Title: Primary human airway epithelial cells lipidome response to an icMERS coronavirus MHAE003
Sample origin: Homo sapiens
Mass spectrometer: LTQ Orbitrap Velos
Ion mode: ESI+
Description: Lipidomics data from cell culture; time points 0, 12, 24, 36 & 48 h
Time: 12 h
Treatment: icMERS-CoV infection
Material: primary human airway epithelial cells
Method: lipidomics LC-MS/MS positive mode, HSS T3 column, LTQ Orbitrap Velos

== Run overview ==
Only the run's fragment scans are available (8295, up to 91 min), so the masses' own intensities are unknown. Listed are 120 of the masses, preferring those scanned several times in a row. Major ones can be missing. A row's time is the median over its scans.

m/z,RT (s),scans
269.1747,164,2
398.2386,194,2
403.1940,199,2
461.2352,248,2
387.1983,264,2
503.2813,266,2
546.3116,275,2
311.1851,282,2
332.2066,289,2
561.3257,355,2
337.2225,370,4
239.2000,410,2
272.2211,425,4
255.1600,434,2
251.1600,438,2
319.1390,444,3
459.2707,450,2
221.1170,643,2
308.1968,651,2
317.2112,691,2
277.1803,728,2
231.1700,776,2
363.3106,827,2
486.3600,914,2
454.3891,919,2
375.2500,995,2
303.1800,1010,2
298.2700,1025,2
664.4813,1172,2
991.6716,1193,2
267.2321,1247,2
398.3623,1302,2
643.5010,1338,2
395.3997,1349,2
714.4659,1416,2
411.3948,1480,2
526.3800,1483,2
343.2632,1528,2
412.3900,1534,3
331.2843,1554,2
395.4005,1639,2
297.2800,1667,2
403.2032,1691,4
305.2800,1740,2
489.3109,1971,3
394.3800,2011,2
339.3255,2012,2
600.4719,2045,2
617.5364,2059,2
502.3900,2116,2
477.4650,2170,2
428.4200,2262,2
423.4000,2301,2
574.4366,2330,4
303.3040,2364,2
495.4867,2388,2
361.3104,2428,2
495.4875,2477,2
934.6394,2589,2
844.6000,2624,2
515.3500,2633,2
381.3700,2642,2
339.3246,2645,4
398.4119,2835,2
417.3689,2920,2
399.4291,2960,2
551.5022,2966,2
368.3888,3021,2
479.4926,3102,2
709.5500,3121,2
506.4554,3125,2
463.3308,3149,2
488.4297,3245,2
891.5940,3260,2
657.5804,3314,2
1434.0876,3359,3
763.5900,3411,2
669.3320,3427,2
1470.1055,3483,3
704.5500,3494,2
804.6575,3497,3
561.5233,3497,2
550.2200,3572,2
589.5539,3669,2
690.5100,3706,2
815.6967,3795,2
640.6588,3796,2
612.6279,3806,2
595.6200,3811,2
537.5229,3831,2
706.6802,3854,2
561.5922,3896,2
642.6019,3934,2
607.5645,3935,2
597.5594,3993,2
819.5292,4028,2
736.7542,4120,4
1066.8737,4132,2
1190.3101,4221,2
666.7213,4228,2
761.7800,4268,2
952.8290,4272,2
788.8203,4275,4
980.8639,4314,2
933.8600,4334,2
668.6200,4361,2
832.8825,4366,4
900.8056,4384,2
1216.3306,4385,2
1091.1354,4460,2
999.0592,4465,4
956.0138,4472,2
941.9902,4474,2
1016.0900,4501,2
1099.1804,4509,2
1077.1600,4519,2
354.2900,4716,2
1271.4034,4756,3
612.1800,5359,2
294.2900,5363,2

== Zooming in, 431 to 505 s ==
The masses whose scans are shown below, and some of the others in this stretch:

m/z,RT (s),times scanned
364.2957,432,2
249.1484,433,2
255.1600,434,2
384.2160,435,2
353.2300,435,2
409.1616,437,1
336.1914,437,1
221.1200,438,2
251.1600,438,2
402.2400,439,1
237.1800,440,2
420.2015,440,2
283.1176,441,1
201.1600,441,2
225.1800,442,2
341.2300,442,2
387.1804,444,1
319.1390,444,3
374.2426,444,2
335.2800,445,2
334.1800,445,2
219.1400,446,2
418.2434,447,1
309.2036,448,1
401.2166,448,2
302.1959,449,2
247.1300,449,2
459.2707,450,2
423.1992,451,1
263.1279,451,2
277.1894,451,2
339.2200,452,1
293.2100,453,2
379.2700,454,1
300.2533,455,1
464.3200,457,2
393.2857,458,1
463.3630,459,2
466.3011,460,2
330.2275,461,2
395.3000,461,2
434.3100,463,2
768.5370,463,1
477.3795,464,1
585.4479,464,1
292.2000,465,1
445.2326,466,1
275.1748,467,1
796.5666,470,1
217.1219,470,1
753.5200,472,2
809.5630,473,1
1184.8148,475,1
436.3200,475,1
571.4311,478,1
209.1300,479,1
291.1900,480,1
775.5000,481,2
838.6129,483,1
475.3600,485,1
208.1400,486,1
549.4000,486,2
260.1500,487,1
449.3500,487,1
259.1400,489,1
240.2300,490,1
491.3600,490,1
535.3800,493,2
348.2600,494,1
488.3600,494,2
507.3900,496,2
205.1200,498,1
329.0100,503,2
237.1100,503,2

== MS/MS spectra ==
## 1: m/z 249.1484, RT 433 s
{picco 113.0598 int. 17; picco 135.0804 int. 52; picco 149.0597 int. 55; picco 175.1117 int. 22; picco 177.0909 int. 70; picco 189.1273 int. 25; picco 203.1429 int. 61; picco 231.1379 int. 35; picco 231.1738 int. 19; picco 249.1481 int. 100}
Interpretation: C15H21O3+; most likely C15H20O3 as [M+H]+. No structure assigned.
Assigned peaks: 113.0598 C6H9O2+; 135.0804 C9H11O+; 149.0597 C9H9O2+; 175.1117 C12H15O+ (C3H6O2 lost); 177.0909 C11H13O2+ (C4H8O lost); 189.1273 C13H17O+ (C2H4O2 lost); 203.1429 C14H19O+ (CH2O2 lost); 231.1379 C15H19O2+ (H2O lost); 249.1481 C15H21O3+ precursor

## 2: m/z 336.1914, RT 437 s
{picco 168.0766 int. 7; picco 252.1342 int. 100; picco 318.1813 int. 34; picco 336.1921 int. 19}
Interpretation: C17H26N3O4+ fits the precursor's mass; [M+H]+ of C17H25N3O4. Structure not assigned.
Assigned peaks: 168.0766 C7H10N3O2+; 252.1342 C12H18N3O3+ (C5H8O lost); 318.1813 C17H24N3O3+ (H2O lost); 336.1921 C17H26N3O4+ precursor

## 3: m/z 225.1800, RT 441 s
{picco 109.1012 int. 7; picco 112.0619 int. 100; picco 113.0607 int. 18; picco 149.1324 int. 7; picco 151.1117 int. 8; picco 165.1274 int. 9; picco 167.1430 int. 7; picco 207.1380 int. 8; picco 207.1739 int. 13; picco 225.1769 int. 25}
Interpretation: Formula: undetermined. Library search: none.

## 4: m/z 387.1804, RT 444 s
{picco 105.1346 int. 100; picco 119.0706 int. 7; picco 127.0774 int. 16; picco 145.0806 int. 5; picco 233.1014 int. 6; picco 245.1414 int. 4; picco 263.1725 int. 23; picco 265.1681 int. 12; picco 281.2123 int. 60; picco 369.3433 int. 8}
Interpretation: Tentative composition C22H27O6+. Another ion of the same compound would help confirm this. Some main peaks are unassigned, so the spectrum may be mixed.

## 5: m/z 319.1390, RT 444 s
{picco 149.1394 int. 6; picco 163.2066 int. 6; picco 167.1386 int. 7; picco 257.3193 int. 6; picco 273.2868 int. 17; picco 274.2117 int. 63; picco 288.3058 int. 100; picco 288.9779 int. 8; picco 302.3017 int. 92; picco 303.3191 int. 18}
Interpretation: Tentative composition C14H23O8+. Another ion of the same compound would help confirm this. Some main peaks are unassigned, so the spectrum may be mixed.

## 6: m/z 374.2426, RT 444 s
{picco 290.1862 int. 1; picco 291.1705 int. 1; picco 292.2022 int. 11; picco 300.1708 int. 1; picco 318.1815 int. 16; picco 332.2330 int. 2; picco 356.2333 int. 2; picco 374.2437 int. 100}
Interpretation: Ion C21H32N3O3+; neutral C21H31N3O3, RDBE 8; structure open.
Assigned peaks: 290.1862 C16H24N3O2+ (C5H8O lost); 291.1705 C16H23N2O3+ (C5H9N lost); 292.2022 C16H26N3O2+ (C5H6O lost); 300.1708 C17H22N3O2+ (C4H10O lost); 318.1815 C17H24N3O3+ (C4H8 lost); 332.2330 C19H30N3O2+ (C2H2O lost); 356.2333 C21H30N3O2+ (H2O lost); 374.2437 C21H32N3O3+ precursor

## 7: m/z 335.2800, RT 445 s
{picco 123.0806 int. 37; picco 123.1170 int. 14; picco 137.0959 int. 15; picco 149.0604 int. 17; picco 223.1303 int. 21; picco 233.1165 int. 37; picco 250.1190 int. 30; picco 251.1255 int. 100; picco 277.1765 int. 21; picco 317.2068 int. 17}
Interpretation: By mass alone: 123.1170 C9H15+. Formula: undetermined. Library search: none.

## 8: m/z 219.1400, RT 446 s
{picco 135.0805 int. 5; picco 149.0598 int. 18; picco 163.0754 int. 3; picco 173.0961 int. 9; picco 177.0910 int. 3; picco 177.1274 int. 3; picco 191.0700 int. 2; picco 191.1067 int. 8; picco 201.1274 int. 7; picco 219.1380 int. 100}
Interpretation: C14H19O2+; most likely C14H18O2 as [M+H]+. No structure assigned.
Assigned peaks: 135.0805 C9H11O+ (C5H8O lost); 149.0598 C9H9O2+ (C5H10 lost); 163.0754 C10H11O2+ (C4H8 lost); 173.0961 C12H13O+ (C2H6O lost); 177.0910 C11H13O2+ (C3H6 lost); 177.1274 C12H17O+ (C2H2O lost); 191.1067 C12H15O2+ (C2H4 lost); 201.1274 C14H17O+ (H2O lost); 219.1380 C14H19O2+ precursor

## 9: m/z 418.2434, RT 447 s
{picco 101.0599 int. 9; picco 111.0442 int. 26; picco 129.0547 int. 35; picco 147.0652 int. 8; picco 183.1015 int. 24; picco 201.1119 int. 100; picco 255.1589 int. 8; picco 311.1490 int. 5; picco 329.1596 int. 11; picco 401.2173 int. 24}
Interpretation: Level 3: C20H32O8 | [M+NH4]+ | (AA-BD)2 cylic or isomer | O=C1CCCCC(=O)OCCCCOC(=O)CCCCC(=O)OCCCCO1.
Assigned peaks: 101.0599 C5H9O2+; 111.0442 C6H7O2+; 129.0547 C6H9O3+; 147.0652 C6H11O4+; 183.1015 C10H15O3+; 201.1119 C10H17O4+; 255.1589 C14H23O4+; 401.2173 C20H33O8+ (NH3 lost)

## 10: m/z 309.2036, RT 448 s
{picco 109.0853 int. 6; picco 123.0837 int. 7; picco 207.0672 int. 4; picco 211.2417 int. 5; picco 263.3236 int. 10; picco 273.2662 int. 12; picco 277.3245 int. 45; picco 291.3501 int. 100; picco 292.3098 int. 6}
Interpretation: Tentative composition C18H29O4+. A better scan would help confirm this. Some main peaks are unassigned, so the spectrum may be mixed.

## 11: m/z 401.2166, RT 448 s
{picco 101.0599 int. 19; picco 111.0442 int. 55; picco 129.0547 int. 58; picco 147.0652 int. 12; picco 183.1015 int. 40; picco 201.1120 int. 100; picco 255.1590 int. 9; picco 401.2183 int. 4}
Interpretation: Comes out with scan 9, and together they fit one molecule, C20H32O8, as [M+NH4]+ there and [M+H]+ here. That would make the ion C20H33O8+.
Assigned peaks: 101.0599 C5H9O2+; 111.0442 C6H7O2+; 129.0547 C6H9O3+; 147.0652 C6H11O4+; 183.1015 C10H15O3+; 201.1120 C10H17O4+; 255.1590 C14H23O4+; 401.2183 C20H33O8+ precursor

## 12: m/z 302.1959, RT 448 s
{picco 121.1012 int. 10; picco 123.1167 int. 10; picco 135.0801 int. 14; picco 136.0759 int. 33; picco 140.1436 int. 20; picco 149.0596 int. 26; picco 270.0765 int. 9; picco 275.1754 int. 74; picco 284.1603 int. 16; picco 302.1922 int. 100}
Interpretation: Losses from the precursor: C6H10O5 to 140.1436. By mass alone: 140.1436 C9H18N+, 123.1167 C9H15+, 121.1012 C9H13+. Formula: undetermined. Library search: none.

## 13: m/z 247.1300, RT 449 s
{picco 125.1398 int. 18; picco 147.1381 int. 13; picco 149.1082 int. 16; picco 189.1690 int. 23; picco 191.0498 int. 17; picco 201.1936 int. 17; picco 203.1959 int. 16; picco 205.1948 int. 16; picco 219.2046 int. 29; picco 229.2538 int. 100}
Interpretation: Tentative composition C13H20NaO3+. Another ion of the same compound would help confirm this. Some main peaks are unassigned, so the spectrum may be mixed.

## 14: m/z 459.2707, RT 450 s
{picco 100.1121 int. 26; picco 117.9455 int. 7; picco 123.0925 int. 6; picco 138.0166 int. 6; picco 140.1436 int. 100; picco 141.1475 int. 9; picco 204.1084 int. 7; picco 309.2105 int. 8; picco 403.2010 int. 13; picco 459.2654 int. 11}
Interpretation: Tentative composition C22H39N2O8+. Another ion of the same compound would help confirm this.
Assigned peaks: 100.1121 C6H14N+; 123.0925 C7H11N2+; 140.1436 C9H18N+; 459.2654 C22H39N2O8+ precursor

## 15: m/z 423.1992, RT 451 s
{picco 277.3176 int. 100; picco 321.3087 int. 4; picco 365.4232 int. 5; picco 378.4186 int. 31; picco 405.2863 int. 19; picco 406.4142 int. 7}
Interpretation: Appears at about the same time as scan 9, and the two masses fit one molecule, C20H32O8, as [M+NH4]+ there and [M+Na]+ here. So this ion is probably C20H32NaO8+.

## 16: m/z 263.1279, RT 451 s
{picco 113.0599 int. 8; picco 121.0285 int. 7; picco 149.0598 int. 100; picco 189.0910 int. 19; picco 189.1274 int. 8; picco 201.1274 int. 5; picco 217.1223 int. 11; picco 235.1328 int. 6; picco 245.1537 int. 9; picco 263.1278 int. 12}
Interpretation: Composition C15H19O4+; not identified further.
Assigned peaks: 113.0599 C6H9O2+; 121.0285 C7H5O2+; 149.0598 C9H9O2+; 189.0910 C12H13O2+ (C3H6O2 lost); 189.1274 C13H17O+ (C2H2O3 lost); 201.1274 C14H17O+ (CH2O3 lost); 217.1223 C14H17O2+ (CH2O2 lost); 235.1328 C14H19O3+ (CO lost); 263.1278 C15H19O4+ precursor

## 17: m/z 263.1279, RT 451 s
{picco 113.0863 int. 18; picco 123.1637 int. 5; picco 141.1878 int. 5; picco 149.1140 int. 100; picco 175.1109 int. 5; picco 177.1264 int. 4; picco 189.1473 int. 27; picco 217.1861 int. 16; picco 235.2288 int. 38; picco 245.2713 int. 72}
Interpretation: Composition C15H19O4+; not identified further. A better scan would help confirm this. Some main peaks are unassigned, so the spectrum may be mixed.

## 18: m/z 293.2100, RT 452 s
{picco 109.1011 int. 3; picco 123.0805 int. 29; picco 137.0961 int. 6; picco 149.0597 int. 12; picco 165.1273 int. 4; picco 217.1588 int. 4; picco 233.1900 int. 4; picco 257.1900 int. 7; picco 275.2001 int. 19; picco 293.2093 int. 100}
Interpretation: Composition C18H29O3+; not identified further.
Assigned peaks: 109.1011 C8H13+; 123.0805 C8H11O+; 137.0961 C9H13O+; 149.0597 C9H9O2+; 165.1273 C11H17O+; 217.1588 C15H21O+ (C3H8O2 lost); 233.1900 C16H25O+ (C2H4O2 lost); 257.1900 C18H25O+ (2 H2O lost); 275.2001 C18H27O2+ (H2O lost); 293.2093 C18H29O3+ precursor

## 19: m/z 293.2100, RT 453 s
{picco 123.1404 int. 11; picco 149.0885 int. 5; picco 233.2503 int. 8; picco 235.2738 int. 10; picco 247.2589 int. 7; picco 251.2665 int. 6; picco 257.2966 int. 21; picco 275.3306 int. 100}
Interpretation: Composition C18H29O3+; not identified further. A better scan would help confirm this. Some main peaks are unassigned, so the spectrum may be mixed.

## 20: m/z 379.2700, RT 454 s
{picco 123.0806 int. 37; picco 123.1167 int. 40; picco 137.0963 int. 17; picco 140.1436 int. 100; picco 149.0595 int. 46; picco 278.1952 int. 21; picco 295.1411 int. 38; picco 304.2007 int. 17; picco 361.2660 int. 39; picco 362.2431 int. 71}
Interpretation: Tentative composition C20H35N4O3+.
Assigned peaks: 123.0806 C8H11O+; 123.1167 C9H15+; 137.0963 C9H13O+; 140.1436 C9H18N+; 149.0595 C9H9O2+; 304.2007 C17H26N3O2+ (C3H9NO lost); 362.2431 C20H32N3O3+ (NH3 lost)

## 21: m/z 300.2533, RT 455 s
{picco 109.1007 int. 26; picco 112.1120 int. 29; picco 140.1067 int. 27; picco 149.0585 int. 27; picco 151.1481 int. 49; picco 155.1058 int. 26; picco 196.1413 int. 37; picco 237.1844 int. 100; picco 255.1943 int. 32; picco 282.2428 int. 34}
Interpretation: Composition C17H34NO3+; not identified further.
Assigned peaks: 109.1007 C8H13+; 112.1120 C7H14N+; 140.1067 C8H14NO+; 151.1481 C11H19+; 155.1058 C9H15O2+; 237.1844 C15H25O2+; 255.1943 C15H27O3+ (C2H7N lost); 282.2428 C17H32NO2+ (H2O lost)

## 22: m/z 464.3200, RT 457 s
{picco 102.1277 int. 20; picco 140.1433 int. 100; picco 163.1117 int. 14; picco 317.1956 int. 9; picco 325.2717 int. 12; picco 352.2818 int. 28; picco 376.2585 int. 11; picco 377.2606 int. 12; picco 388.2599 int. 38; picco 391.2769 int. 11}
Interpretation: By mass alone: 140.1433 C9H18N+, 102.1277 C6H16N+. Formula: undetermined. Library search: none.

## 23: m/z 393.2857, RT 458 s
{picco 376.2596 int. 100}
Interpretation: Composition C21H37N4O3+; not identified further.
Assigned peaks: 376.2596 C21H34N3O3+ (NH3 lost)

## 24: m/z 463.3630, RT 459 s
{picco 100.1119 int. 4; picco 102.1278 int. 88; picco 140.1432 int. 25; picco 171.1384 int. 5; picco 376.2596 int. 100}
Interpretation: Ranked ion formulas (unconfirmed): C26H47N4O3+ 0.53. Top candidate: [M+H]+ of C26H46N4O3. If C26H47N4O3+: assigned product ions: 376.2596 C21H34N3O3+, 171.1384 C10H19O2+, 140.1432 C9H18N+, 102.1278 C6H16N+, 100.1119 C6H14N+. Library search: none.

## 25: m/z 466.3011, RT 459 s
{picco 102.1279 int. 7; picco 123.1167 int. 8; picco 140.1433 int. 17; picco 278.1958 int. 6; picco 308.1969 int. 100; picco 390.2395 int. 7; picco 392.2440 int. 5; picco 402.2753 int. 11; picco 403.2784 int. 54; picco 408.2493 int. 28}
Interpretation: By mass alone: 140.1433 C9H18N+, 123.1167 C9H15+, 102.1279 C6H16N+. Formula: undetermined. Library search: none.

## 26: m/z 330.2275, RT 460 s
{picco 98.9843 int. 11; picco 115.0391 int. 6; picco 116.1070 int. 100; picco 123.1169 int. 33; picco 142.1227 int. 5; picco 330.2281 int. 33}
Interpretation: C17H32NO5+; most likely C17H31NO5 as [M+H]+. No structure assigned. Likely class: Fatty Acyls.
Assigned peaks: 115.0391 C5H7O3+; 116.1070 C6H14NO+; 123.1169 C9H15+; 142.1227 C8H16NO+; 330.2281 C17H32NO5+ precursor
Candidates for C17H31NO5 [M+H]+, with the chance of each: COCCN1C(C)(C)CC(OC(=O)CCCC(=O)O)CC1(C)C (in silico) 9%; COCCN1C(C)(C)CC(OC(=O)CCC(=O)OC)CC1(C)C (in silico) 6%; something else 85%

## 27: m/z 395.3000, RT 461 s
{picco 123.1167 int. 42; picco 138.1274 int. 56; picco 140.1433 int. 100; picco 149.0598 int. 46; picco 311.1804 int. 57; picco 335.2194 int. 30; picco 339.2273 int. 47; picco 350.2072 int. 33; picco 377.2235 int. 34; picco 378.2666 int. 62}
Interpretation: By mass alone: 140.1433 C9H18N+, 138.1274 C9H16N+, 123.1167 C9H15+. Formula: undetermined. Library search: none.

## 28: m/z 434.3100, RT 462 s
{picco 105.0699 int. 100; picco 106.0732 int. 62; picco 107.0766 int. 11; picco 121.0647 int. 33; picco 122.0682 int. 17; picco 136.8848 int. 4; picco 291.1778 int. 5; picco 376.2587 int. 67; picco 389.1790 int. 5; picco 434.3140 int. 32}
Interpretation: Tentative composition C23H40N5O3+. Another ion of the same compound would help confirm this.
Assigned peaks: 105.0699 C8H9+; 121.0647 C8H9O+; 376.2587 C21H34N3O3+ (C2H6N2 lost); 434.3140 C23H40N5O3+ precursor

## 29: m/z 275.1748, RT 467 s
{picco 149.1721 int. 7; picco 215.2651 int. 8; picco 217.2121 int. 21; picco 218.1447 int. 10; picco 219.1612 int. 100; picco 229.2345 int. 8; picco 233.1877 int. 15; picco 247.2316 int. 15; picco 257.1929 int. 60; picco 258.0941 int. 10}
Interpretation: Tentative composition C16H23N2O2+. Another ion of the same compound would help confirm this.

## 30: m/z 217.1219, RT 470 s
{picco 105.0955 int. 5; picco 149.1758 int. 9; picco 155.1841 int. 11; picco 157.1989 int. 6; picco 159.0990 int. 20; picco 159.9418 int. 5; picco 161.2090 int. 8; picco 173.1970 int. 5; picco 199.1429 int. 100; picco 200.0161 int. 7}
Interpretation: Tentative composition C14H17O2+. A better scan would help confirm this. Some main peaks are unassigned, so the spectrum may be mixed.

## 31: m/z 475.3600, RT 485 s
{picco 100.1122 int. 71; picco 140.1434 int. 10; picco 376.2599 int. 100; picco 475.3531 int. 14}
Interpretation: By mass alone: 140.1434 C9H18N+, 100.1122 C6H14N+. Formula: undetermined. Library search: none.

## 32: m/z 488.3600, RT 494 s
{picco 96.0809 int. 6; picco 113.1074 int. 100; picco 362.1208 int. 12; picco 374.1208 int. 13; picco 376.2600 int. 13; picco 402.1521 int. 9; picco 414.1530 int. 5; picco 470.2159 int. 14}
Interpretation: By mass alone: 113.1074 C6H13N2+, 96.0809 C6H10N+. Formula: undetermined. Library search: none.

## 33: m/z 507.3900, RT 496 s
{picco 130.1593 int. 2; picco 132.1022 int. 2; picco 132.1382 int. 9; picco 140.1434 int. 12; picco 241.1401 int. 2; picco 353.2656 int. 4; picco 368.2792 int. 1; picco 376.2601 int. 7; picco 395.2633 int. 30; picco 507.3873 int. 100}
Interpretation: By mass alone: 140.1434 C9H18N+, 132.1382 C7H18NO+, 130.1593 C8H20N+. Ranked ion formulas (unconfirmed): C28H51N4O4+ 0.15. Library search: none.

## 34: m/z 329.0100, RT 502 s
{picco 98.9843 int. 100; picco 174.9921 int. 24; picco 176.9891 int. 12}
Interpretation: Ranked ion formulas (unconfirmed): C11H10ClN4O4S+ 0.18. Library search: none.

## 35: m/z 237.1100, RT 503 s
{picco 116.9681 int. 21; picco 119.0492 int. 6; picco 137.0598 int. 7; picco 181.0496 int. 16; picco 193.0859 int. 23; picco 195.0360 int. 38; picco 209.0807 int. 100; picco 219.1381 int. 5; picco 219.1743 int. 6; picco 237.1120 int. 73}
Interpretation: C13H17O4+; most likely C13H16O4 as [M+H]+. No structure assigned.
Assigned peaks: 119.0492 C8H7O+; 137.0598 C8H9O2+; 181.0496 C9H9O4+ (C4H8 lost); 193.0859 C11H13O3+ (C2H4O lost); 209.0807 C11H13O4+ (C2H4 lost); 237.1120 C13H17O4+ precursor

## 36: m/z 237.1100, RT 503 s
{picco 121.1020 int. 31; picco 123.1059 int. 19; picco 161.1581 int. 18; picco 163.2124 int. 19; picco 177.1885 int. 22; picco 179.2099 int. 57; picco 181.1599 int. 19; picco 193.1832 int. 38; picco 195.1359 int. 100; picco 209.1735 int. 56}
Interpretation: Composition C13H17O4+; not identified further. A better scan would help confirm this. Some main peaks are unassigned, so the spectrum may be mixed.

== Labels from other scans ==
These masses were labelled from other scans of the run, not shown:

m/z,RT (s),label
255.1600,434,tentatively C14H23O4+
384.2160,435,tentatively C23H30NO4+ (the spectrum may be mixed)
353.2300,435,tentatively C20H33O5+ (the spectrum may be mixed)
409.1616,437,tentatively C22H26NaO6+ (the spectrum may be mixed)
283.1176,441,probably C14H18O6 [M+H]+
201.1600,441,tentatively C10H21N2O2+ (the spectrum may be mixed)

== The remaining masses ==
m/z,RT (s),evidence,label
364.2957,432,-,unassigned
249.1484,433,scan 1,probably C15H20O3 [M+H]+
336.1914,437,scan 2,probably C17H25N3O4 [M+H]+
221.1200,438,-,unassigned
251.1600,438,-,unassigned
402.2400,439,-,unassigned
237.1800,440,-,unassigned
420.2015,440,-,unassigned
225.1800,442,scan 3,unassigned
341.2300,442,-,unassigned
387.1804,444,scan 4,tentatively C22H27O6+ (the spectrum may be mixed)
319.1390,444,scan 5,tentatively C14H23O8+ (the spectrum may be mixed)
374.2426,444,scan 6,C21H32N3O3+
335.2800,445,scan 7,unassigned
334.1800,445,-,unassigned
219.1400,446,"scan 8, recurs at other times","probably C14H18O2 [M+H]+ (perhaps background, or a peak's tail)"
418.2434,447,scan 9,"tentatively (AA-BD)2 cylic or an isomer, C20H32O8 [M+NH4]+, usually a lab contaminant"
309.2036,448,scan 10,tentatively C18H29O4+ (the spectrum may be mixed)
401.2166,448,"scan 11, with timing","probably [M+H]+ of the molecule that gives 418.2434 (tentatively (AA-BD)2 cylic or an isomer), usually a lab contaminant"
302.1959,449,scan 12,unassigned
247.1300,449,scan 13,tentatively C13H20NaO3+ (the spectrum may be mixed)
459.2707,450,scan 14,tentatively C22H39N2O8+
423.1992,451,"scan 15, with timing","probably [M+Na]+ of the molecule that gives 418.2434 (tentatively (AA-BD)2 cylic or an isomer), usually a lab contaminant"
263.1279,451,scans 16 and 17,C15H19O4+
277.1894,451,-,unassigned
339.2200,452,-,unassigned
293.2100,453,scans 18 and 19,C18H29O3+
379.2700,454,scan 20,tentatively C20H35N4O3+
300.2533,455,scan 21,C17H34NO3+
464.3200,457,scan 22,unassigned
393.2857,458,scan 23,C21H37N4O3+
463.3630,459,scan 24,unassigned
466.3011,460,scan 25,unassigned
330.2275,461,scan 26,probably C17H31NO5 [M+H]+
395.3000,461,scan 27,unassigned
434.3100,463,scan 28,tentatively C23H40N5O3+
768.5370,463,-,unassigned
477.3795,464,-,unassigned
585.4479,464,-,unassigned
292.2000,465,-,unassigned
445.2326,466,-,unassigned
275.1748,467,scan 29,tentatively C16H23N2O2+
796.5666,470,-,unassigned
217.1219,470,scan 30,tentatively C14H17O2+ (the spectrum may be mixed)
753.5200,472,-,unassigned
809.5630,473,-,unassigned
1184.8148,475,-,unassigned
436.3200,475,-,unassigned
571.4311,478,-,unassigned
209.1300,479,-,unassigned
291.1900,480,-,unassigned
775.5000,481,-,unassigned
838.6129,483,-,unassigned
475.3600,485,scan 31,unassigned
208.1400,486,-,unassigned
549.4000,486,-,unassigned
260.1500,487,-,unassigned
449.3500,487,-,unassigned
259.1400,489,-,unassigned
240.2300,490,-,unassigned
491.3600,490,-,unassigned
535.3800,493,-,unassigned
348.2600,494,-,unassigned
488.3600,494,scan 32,unassigned
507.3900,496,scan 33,unassigned
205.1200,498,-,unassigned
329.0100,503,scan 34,unassigned
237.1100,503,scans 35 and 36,probably C13H16O4 [M+H]+

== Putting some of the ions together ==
- At 447 s, 3 masses probably come from one molecule, tentatively (AA-BD)2 cylic or an isomer (C20H32O8), usually a lab contaminant: 418.2434 [M+NH4]+, 401.2166 [M+H]+ and 423.1992 [M+Na]+.